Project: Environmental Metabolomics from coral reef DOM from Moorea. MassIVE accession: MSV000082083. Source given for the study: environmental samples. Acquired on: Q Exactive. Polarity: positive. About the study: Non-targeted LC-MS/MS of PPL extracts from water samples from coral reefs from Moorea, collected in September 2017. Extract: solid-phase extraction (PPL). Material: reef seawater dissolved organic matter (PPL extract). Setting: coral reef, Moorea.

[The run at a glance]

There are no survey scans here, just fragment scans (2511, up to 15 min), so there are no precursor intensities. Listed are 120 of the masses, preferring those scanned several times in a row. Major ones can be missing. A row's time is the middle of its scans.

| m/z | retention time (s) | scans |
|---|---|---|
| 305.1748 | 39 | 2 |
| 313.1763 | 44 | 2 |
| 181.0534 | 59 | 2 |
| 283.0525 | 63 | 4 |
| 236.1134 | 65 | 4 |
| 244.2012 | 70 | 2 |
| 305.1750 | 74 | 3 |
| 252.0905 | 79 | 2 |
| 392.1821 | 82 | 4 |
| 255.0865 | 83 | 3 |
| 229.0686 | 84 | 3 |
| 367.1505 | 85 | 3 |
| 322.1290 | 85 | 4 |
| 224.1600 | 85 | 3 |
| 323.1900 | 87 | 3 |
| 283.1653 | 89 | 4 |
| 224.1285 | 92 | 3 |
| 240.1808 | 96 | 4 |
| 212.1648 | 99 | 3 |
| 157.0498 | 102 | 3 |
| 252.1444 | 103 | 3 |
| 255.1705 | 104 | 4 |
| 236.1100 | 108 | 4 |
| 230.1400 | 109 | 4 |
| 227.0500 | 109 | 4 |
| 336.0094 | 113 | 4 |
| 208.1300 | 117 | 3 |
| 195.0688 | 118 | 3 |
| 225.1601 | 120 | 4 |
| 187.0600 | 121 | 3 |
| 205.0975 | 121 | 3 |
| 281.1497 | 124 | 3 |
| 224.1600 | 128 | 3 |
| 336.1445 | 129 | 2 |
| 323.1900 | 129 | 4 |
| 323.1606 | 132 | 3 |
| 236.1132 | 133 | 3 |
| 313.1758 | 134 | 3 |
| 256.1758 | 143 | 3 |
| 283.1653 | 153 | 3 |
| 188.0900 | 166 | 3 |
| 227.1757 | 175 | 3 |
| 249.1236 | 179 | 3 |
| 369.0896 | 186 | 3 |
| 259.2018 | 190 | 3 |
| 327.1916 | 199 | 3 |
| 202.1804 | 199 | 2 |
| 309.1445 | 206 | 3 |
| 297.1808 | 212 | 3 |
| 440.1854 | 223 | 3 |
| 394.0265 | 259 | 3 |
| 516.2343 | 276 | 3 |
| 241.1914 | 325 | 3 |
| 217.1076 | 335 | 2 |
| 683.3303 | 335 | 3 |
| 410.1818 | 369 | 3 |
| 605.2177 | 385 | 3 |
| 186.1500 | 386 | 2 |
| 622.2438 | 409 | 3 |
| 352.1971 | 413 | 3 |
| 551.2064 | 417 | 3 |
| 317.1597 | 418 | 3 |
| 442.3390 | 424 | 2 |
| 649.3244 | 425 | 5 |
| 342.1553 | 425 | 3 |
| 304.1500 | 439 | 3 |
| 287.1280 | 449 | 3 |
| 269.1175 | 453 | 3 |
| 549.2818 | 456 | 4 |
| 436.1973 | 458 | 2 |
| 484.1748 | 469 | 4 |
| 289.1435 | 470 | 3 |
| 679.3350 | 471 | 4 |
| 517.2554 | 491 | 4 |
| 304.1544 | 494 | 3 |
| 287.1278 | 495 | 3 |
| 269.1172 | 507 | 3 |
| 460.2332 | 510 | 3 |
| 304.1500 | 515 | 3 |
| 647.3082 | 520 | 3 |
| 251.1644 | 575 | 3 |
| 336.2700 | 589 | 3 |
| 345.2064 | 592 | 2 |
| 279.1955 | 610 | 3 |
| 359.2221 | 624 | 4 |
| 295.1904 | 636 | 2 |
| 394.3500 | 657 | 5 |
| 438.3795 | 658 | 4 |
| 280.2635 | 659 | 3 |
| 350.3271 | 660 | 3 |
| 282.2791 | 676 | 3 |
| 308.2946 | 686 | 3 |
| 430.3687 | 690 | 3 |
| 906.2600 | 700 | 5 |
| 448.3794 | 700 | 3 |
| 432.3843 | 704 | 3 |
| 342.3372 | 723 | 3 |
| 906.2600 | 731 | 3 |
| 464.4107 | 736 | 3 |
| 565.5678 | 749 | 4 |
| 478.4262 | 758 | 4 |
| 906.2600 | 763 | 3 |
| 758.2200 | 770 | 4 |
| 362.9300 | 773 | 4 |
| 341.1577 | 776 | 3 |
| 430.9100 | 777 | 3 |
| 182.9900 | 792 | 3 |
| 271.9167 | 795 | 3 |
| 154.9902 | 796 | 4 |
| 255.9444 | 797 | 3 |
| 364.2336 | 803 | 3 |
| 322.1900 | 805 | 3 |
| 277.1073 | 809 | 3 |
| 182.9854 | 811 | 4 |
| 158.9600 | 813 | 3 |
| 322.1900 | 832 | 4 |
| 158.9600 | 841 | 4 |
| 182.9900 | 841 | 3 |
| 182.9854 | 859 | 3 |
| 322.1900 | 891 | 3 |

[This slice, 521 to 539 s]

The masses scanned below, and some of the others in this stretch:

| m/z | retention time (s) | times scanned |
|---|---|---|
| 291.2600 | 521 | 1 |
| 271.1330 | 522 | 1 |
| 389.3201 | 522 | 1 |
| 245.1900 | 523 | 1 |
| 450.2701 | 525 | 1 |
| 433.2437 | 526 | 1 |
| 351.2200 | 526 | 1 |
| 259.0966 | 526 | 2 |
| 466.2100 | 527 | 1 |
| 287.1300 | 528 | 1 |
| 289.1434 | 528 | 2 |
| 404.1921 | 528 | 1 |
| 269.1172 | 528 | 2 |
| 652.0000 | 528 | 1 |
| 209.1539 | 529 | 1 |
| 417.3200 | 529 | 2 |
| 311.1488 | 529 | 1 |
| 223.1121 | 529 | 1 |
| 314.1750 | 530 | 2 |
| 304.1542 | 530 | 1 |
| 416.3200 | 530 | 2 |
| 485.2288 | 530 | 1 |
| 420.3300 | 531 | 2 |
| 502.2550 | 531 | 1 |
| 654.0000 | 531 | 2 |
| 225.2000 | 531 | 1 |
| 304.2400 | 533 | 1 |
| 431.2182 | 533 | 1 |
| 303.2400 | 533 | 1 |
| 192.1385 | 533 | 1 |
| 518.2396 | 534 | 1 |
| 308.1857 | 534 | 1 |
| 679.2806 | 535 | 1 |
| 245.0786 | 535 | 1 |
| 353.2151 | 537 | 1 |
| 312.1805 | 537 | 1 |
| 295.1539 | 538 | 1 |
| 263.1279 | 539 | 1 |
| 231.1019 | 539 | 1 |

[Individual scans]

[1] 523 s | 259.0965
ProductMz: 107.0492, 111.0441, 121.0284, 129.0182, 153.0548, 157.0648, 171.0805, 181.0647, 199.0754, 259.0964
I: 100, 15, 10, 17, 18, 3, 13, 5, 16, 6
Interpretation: The ion is C15H15O4+.
Assigned peaks:
  107.0492: C7H7O+
  111.0441: C6H7O2+
  121.0284: C7H5O2+
  129.0182: C5H5O4+
  153.0548: C8H9O3+
  171.0805: C12H11O+ loss of C3H4O3
  181.0647: C13H9O+ loss of C2H6O3
  199.0754: C13H11O2+ loss of C2H4O2
  259.0964: C15H15O4+ (precursor)

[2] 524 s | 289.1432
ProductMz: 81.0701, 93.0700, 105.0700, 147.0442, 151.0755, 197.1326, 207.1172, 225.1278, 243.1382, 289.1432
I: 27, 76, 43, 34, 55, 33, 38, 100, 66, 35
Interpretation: The ion is C17H21O4+.
Assigned peaks:
  81.0701: C6H9+
  93.0700: C7H9+
  105.0700: C8H9+
  147.0442: C9H7O2+
  151.0755: C9H11O2+
  197.1326: C15H17+ loss of C2H4O4
  207.1172: C16H15+
  225.1278: C16H17O+ loss of CH2O2 + H2O
  243.1382: C16H19O2+ loss of CH2O2
  289.1432: C17H21O4+ (precursor)

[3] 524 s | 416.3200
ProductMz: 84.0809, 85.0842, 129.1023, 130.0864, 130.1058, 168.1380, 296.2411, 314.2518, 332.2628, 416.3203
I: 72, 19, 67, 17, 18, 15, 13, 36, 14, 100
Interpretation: Tentative composition C23H46NO3S+.
Assigned peaks:
  84.0809: C5H10N+
  130.0864: C6H12NO2+
  168.1380: C10H18NO+
  296.2411: C18H34NS+
  314.2518: C18H36NOS+
  332.2628: C18H38NO2S+ loss of C5H8O
  416.3203: C23H46NO3S+ (precursor)

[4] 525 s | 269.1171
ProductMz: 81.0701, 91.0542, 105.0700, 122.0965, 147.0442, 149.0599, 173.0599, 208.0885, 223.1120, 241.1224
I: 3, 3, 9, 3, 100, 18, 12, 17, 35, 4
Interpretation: The ion is C17H17O3+.
Assigned peaks:
  105.0700: C8H9+
  147.0442: C9H7O2+
  149.0599: C9H9O2+
  173.0599: C11H9O2+ loss of C6H8O
  208.0885: C15H12O+•
  223.1120: C16H15O+ loss of CH2O2

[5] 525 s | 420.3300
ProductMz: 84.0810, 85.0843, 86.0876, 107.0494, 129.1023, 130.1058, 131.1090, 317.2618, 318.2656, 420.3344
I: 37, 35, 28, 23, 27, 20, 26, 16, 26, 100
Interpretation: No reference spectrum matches. Formula: undetermined. By mass alone: 129.1023 C6H13N2O+, 107.0494 C7H7O+, 84.0810 C5H10N+. Possible markers: 84.0810 (lysine or pipecolate immonium).

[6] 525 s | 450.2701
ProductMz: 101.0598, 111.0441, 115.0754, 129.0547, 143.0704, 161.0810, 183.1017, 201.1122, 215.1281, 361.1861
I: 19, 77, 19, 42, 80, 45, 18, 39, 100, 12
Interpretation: Likely formula C21H36O9 ([M+NH4]+, ion C21H40NO9+).
Assigned peaks:
  101.0598: C5H9O2+
  111.0441: C6H7O2+
  115.0754: C6H11O2+
  129.0547: C6H9O3+
  143.0704: C7H11O3+
  161.0810: C7H13O4+
  183.1017: C10H15O3+
  201.1122: C10H17O4+
  215.1281: C11H19O4+
  361.1861: C17H29O8+ loss of C4H11NO

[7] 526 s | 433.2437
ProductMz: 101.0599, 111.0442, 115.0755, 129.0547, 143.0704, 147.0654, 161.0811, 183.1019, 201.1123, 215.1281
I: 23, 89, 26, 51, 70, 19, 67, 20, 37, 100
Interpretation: Comes out with scan 6, and the two masses fit one molecule, C21H36O9, as [M+NH4]+ there and [M+H]+ here. That would make the ion C21H37O9+.
Assigned peaks:
  101.0599: C5H9O2+
  111.0442: C6H7O2+
  115.0755: C6H11O2+
  129.0547: C6H9O3+
  143.0704: C7H11O3+
  147.0654: C6H11O4+
  161.0811: C7H13O4+
  183.1019: C10H15O3+
  201.1123: C10H17O4+
  215.1281: C11H19O4+

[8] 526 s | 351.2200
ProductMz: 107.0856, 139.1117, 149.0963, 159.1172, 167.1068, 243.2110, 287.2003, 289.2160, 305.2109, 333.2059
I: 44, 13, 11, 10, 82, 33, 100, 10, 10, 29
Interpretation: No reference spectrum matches. Candidate ion formulas, none certain: C19H32N2O2P+, score 0.14. By mass alone: 159.1172 C12H15+, 149.0963 C10H13O+, 139.1117 C9H15O+, 107.0856 C8H11+.

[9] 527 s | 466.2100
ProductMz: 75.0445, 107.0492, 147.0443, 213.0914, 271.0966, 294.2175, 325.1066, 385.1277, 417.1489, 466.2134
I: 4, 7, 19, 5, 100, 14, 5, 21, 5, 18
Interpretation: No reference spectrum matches. Candidate ion formulas, none certain: C22H33N3O6P+, score 0.26. By mass alone: 107.0492 C7H7O+.

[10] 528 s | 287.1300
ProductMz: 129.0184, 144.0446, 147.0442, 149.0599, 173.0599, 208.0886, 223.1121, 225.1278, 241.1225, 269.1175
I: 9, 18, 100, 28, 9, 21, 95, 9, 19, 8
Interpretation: Tentative composition C17H19O4+.
Assigned peaks:
  129.0184: C5H5O4+
  147.0442: C9H7O2+
  149.0599: C9H9O2+
  173.0599: C11H9O2+
  208.0886: C15H12O+•
  223.1121: C16H15O+ loss of CH2O2 + H2O
  225.1278: C16H17O+ loss of CH2O3
  241.1225: C16H17O2+ loss of CH2O2
  269.1175: C17H17O3+ loss of H2O

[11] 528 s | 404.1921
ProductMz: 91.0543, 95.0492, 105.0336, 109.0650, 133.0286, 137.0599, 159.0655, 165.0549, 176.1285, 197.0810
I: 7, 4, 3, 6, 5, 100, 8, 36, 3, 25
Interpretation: Tentative composition C18H30NO9+.
Assigned peaks:
  91.0543: C7H7+
  109.0650: C7H9O+
  133.0286: C8H5O2+
  137.0599: C8H9O2+
  159.0655: C7H11O4+
  165.0549: C9H9O3+
  197.0810: C10H13O4+

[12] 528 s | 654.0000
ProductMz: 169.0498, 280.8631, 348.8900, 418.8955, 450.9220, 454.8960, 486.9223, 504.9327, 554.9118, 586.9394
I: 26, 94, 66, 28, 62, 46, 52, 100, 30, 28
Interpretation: Reads as inorganic or metal-containing ion.

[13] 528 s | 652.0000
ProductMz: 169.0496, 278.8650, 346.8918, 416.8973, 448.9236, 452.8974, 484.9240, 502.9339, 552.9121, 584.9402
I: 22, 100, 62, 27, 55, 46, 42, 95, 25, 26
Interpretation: Reads as inorganic or metal-containing ion.

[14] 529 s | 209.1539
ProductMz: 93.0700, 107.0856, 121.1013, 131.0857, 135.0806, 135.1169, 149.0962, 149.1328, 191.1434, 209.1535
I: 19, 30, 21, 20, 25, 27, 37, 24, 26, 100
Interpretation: The ion is C13H21O2+.
Assigned peaks:
  93.0700: C7H9+
  107.0856: C8H11+
  121.1013: C9H13+ loss of C4H8O2
  131.0857: C10H11+
  135.0806: C9H11O+ loss of C4H10O
  135.1169: C10H15+ loss of C3H6O2
  149.0962: C10H13O+ loss of C3H8O
  149.1328: C11H17+ loss of C2H4O2
  191.1434: C13H19O+ loss of H2O
  209.1535: C13H21O2+ (precursor)

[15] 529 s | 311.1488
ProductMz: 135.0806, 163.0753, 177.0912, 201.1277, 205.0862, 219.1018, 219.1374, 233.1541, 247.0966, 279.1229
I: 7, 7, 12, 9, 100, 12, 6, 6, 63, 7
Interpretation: Likely formula C16H22O6 ([M+H]+, ion C16H23O6+).
Assigned peaks:
  135.0806: C9H11O+
  163.0753: C10H11O2+
  177.0912: C11H13O2+
  201.1277: C14H17O+
  205.0862: C12H13O3+
  219.1018: C13H15O3+ loss of C3H8O3
  219.1374: C14H19O2+ loss of C2H4O4
  233.1541: C15H21O2+ loss of CH2O4
  247.0966: C14H15O4+
  279.1229: C15H19O5+ loss of CH4O
Possible structures for C16H22O6 [M+H]+ (probability):
  COC(=O)CCc1oc(CCCC(C)=O)c(C)c1C(=O)OC: 14%
  trimethyl 6,7-dimethylidenecyclooctane-1,1,4-tricarboxylate, C=C1CC(C(=O)OC)CCC(C(=O)OC)(C(=O)OC)CC1=C: 3%
  not listed: 83%

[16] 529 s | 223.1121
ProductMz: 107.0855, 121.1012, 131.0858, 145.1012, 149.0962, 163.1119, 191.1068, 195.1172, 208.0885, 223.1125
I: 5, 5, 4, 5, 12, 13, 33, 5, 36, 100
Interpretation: The ion is C16H15O+.

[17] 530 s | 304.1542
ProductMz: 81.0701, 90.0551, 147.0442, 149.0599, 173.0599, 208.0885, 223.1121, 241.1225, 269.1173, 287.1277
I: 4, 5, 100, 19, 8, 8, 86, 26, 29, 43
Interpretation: The ion is C17H22NO4+.
Assigned peaks:
  147.0442: C9H7O2+
  149.0599: C9H9O2+
  173.0599: C11H9O2+
  223.1121: C16H15O+
  241.1225: C16H17O2+ loss of CH5NO2
  269.1173: C17H17O3+ loss of H2O + NH3
  287.1277: C17H19O4+ loss of NH3

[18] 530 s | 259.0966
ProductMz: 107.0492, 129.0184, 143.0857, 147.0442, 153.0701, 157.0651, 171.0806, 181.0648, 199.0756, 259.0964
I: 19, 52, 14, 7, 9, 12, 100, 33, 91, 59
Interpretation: The ion is C15H15O4+.
Assigned peaks:
  107.0492: C7H7O+
  129.0184: C5H5O4+
  143.0857: C11H11+
  147.0442: C9H7O2+
  153.0701: C12H9+
  157.0651: C11H9O+
  171.0806: C12H11O+ loss of C3H4O3
  181.0648: C13H9O+ loss of C2H6O3
  199.0756: C13H11O2+ loss of C2H4O2
  259.0964: C15H15O4+ (precursor)

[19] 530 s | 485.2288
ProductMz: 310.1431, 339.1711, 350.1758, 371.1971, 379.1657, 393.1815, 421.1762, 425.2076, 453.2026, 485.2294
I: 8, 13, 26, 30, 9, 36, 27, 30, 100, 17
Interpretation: The ion is C26H33N2O7+.
Assigned peaks:
  310.1431: C19H20NO3+
  339.1711: C20H23N2O3+
  350.1758: C22H24NO3+
  371.1971: C21H27N2O4+
  379.1657: C22H23N2O4+
  393.1815: C23H25N2O4+ loss of C3H8O3
  421.1762: C24H25N2O5+
  425.2076: C24H29N2O5+ loss of C2H4O2
  453.2026: C25H29N2O6+ loss of CH4O
  485.2294: C26H33N2O7+ (precursor)

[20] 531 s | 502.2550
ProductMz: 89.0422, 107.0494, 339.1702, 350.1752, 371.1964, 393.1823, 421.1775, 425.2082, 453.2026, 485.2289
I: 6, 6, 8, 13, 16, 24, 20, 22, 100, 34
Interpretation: Likely formula C26H32N2O7 ([M+NH4]+, ion C26H36N3O7+).
Assigned peaks:
  107.0494: C7H7O+
  339.1702: C20H23N2O3+
  350.1752: C22H24NO3+
  371.1964: C21H27N2O4+
  393.1823: C23H25N2O4+
  421.1775: C24H25N2O5+
  425.2082: C24H29N2O5+ loss of C2H7NO2
  453.2026: C25H29N2O6+
  485.2289: C26H33N2O7+ loss of NH3

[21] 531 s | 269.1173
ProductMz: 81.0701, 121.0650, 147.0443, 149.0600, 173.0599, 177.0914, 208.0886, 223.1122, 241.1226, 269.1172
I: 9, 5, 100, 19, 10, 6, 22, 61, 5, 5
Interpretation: The ion is C17H17O3+.
Assigned peaks:
  81.0701: C6H9+
  121.0650: C8H9O+
  147.0443: C9H7O2+
  149.0600: C9H9O2+
  173.0599: C11H9O2+ loss of C6H8O
  177.0914: C11H13O2+ loss of C6H4O
  208.0886: C15H12O+•
  223.1122: C16H15O+ loss of CH2O2
  241.1226: C16H17O2+ loss of CO
  269.1172: C17H17O3+ (precursor)

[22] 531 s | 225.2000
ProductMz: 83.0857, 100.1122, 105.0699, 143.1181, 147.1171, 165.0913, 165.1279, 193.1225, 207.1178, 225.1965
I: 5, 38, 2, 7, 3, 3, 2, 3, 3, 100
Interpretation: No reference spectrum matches. Formula: undetermined.

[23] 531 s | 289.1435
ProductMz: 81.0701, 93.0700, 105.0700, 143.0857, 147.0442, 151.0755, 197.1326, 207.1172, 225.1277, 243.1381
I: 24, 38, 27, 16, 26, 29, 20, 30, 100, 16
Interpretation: The ion is C17H21O4+.
Assigned peaks:
  81.0701: C6H9+
  93.0700: C7H9+
  105.0700: C8H9+
  143.0857: C11H11+
  147.0442: C9H7O2+
  151.0755: C9H11O2+
  197.1326: C15H17+ loss of C2H4O4
  207.1172: C16H15+
  225.1277: C16H17O+ loss of CH2O2 + H2O
  243.1381: C16H19O2+ loss of CH2O2

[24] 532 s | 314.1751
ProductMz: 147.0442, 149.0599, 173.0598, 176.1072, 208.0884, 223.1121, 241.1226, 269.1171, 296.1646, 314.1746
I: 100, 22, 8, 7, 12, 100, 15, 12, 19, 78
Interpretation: The ion is C19H24NO3+.
Assigned peaks:
  147.0442: C9H7O2+
  149.0599: C9H9O2+
  173.0598: C11H9O2+
  176.1072: C11H14NO+
  208.0884: C15H12O+•
  223.1121: C16H15O+ loss of C3H9NO2
  241.1226: C16H17O2+ loss of C3H7NO
  269.1171: C17H17O3+ loss of C2H7N
  296.1646: C19H22NO2+ loss of H2O
  314.1746: C19H24NO3+ (precursor)

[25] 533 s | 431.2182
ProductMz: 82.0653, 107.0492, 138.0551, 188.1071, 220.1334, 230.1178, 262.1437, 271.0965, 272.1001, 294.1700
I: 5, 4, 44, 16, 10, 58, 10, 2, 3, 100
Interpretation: Tentative composition C23H31N2O6+.
Assigned peaks:
  82.0653: C5H8N+
  107.0492: C7H7O+
  138.0551: C7H8NO2+
  188.1071: C12H14NO+
  220.1334: C13H18NO2+
  230.1178: C14H16NO2+
  262.1437: C15H20NO3+
  294.1700: C16H24NO4+

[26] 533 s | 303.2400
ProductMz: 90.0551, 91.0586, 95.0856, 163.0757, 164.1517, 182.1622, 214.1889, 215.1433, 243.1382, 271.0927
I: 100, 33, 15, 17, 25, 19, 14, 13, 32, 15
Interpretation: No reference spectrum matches. Formula: undetermined. By mass alone: 95.0856 C7H11+, 90.0551 C3H8NO2+.

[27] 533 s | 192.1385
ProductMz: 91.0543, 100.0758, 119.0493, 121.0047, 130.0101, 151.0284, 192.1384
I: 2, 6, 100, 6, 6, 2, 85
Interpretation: The ion is C12H18NO+. Likely class: Benzene and substituted derivatives.
Assigned peaks:
  100.0758: C5H10NO+ loss of C7H8
  119.0493: C8H7O+ loss of C4H11N
  192.1384: C12H18NO+ (precursor)

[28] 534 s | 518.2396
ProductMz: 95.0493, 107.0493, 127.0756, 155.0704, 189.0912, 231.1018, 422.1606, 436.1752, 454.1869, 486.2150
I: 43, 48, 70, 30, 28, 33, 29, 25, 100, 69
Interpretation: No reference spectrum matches. Formula: undetermined. Mass differences fit CH4O to 486.2150. By mass alone: 155.0704 C8H11O3+, 127.0756 C7H11O2+, 107.0493 C7H7O+, 95.0493 C6H7O+.

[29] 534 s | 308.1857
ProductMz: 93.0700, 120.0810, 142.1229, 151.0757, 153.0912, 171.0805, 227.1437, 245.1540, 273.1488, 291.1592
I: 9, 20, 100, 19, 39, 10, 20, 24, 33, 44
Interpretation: The ion is C17H26NO4+.
Assigned peaks:
  93.0700: C7H9+
  151.0757: C9H11O2+
  153.0912: C9H13O2+
  227.1437: C16H19O+
  245.1540: C16H21O2+ loss of CH5NO2
  273.1488: C17H21O3+ loss of H2O + NH3
  291.1592: C17H23O4+ loss of NH3

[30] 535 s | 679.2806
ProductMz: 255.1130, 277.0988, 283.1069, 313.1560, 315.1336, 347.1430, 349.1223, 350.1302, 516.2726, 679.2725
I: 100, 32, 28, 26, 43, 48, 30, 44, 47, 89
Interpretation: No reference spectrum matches. Candidate ion formulas, none certain: C35H43N4O8S+, score 0.15.

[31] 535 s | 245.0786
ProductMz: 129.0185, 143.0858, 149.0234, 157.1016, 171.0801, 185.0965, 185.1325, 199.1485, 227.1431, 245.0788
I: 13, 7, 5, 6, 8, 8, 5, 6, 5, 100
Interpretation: Tentative composition C12H14NaO4+.
Assigned peaks:
  129.0185: C5H5O4+
  143.0858: C11H11+
  149.0234: C8H5O3+ loss of C4H9NaO
  171.0801: C12H11O+
  245.0788: C12H14NaO4+ (precursor)

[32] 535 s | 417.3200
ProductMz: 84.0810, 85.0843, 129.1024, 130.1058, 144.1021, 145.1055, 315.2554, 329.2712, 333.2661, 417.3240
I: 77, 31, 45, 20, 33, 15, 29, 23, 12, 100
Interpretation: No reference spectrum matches. Formula: undetermined. By mass alone: 144.1021 C7H14NO2+, 129.1024 C6H13N2O+, 84.0810 C5H10N+. Possible markers: 84.0810 (lysine or pipecolate immonium).

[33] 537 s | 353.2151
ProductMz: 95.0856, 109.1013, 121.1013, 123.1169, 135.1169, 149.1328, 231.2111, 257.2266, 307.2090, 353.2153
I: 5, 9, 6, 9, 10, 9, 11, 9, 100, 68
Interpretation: Likely formula C20H32O3S ([M+H]+, ion C20H33O3S+).
Assigned peaks:
  95.0856: C7H11+
  109.1013: C8H13+
  121.1013: C9H13+
  123.1169: C9H15+
  135.1169: C10H15+
  149.1328: C11H17+
  231.2111: C17H27+
  257.2266: C19H29+ loss of CH4O3S
  307.2090: C19H31OS+ loss of CH2O2
  353.2153: C20H33O3S+ (precursor)

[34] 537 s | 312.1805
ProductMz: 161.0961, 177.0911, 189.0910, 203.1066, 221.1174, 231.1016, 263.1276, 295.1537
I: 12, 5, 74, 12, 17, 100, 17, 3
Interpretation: Tentative composition C16H26NO5+.
Assigned peaks:
  161.0961: C11H13O+
  177.0911: C11H13O2+
  203.1066: C13H15O2+
  221.1174: C13H17O3+ loss of C3H9NO2
  231.1016: C14H15O3+
  263.1276: C15H19O4+

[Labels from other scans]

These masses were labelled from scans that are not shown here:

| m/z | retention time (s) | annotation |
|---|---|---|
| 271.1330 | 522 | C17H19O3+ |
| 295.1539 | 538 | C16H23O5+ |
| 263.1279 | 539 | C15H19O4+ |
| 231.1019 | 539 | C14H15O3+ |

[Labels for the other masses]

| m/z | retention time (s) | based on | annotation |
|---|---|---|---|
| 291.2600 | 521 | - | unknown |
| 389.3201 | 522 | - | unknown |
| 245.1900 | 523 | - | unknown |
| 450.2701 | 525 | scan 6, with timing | probably [M+NH4]+ of the molecule that gives 433.2437 (C21H36O9) |
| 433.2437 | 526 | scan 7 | probably C21H36O9 [M+H]+ |
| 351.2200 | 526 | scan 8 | unknown |
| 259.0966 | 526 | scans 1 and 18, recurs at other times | C15H15O4+ (perhaps background, or a peak's tail) |
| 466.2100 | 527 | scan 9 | unknown |
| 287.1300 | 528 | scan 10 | tentatively C17H19O4+ |
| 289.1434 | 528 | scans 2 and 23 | C17H21O4+ |
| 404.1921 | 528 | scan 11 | tentatively C18H30NO9+ |
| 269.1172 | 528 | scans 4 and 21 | C17H17O3+ |
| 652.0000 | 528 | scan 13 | probably an inorganic or metal-containing ion |
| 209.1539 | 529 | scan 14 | C13H21O2+ |
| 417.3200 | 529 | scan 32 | unknown |
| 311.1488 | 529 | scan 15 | probably C16H22O6 [M+H]+ |
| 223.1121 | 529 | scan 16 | probably C16H15O+ |
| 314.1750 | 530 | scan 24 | C19H24NO3+ |
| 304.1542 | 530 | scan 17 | C17H22NO4+ |
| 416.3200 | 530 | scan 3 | tentatively C23H46NO3S+ |
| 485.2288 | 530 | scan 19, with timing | probably [M+H]+ of the molecule that gives 502.2550 (C26H32N2O7) |
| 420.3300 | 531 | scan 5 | unknown |
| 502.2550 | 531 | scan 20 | probably C26H32N2O7 [M+NH4]+ |
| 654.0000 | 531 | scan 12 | probably an inorganic or metal-containing ion |
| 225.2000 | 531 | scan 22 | unknown |
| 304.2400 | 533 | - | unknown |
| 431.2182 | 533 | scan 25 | tentatively C23H31N2O6+ |
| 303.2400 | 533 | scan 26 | unknown |
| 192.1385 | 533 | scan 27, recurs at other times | C12H18NO+ (perhaps background, or a peak's tail) |
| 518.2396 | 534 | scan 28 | unknown |
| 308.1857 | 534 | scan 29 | C17H26NO4+ |
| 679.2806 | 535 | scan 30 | unknown |
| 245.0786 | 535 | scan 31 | tentatively C12H14NaO4+ |
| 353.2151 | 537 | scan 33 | probably C20H32O3S [M+H]+ |
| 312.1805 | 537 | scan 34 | tentatively C16H26NO5+ |

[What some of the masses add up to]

- At 526 s, 2 masses probably come from one molecule, C21H36O9: 433.2437 [M+H]+ and 450.2701 [M+NH4]+.
- At 531 s, 2 masses probably come from one molecule, C26H32N2O7: 502.2550 [M+NH4]+ and 485.2288 [M+H]+.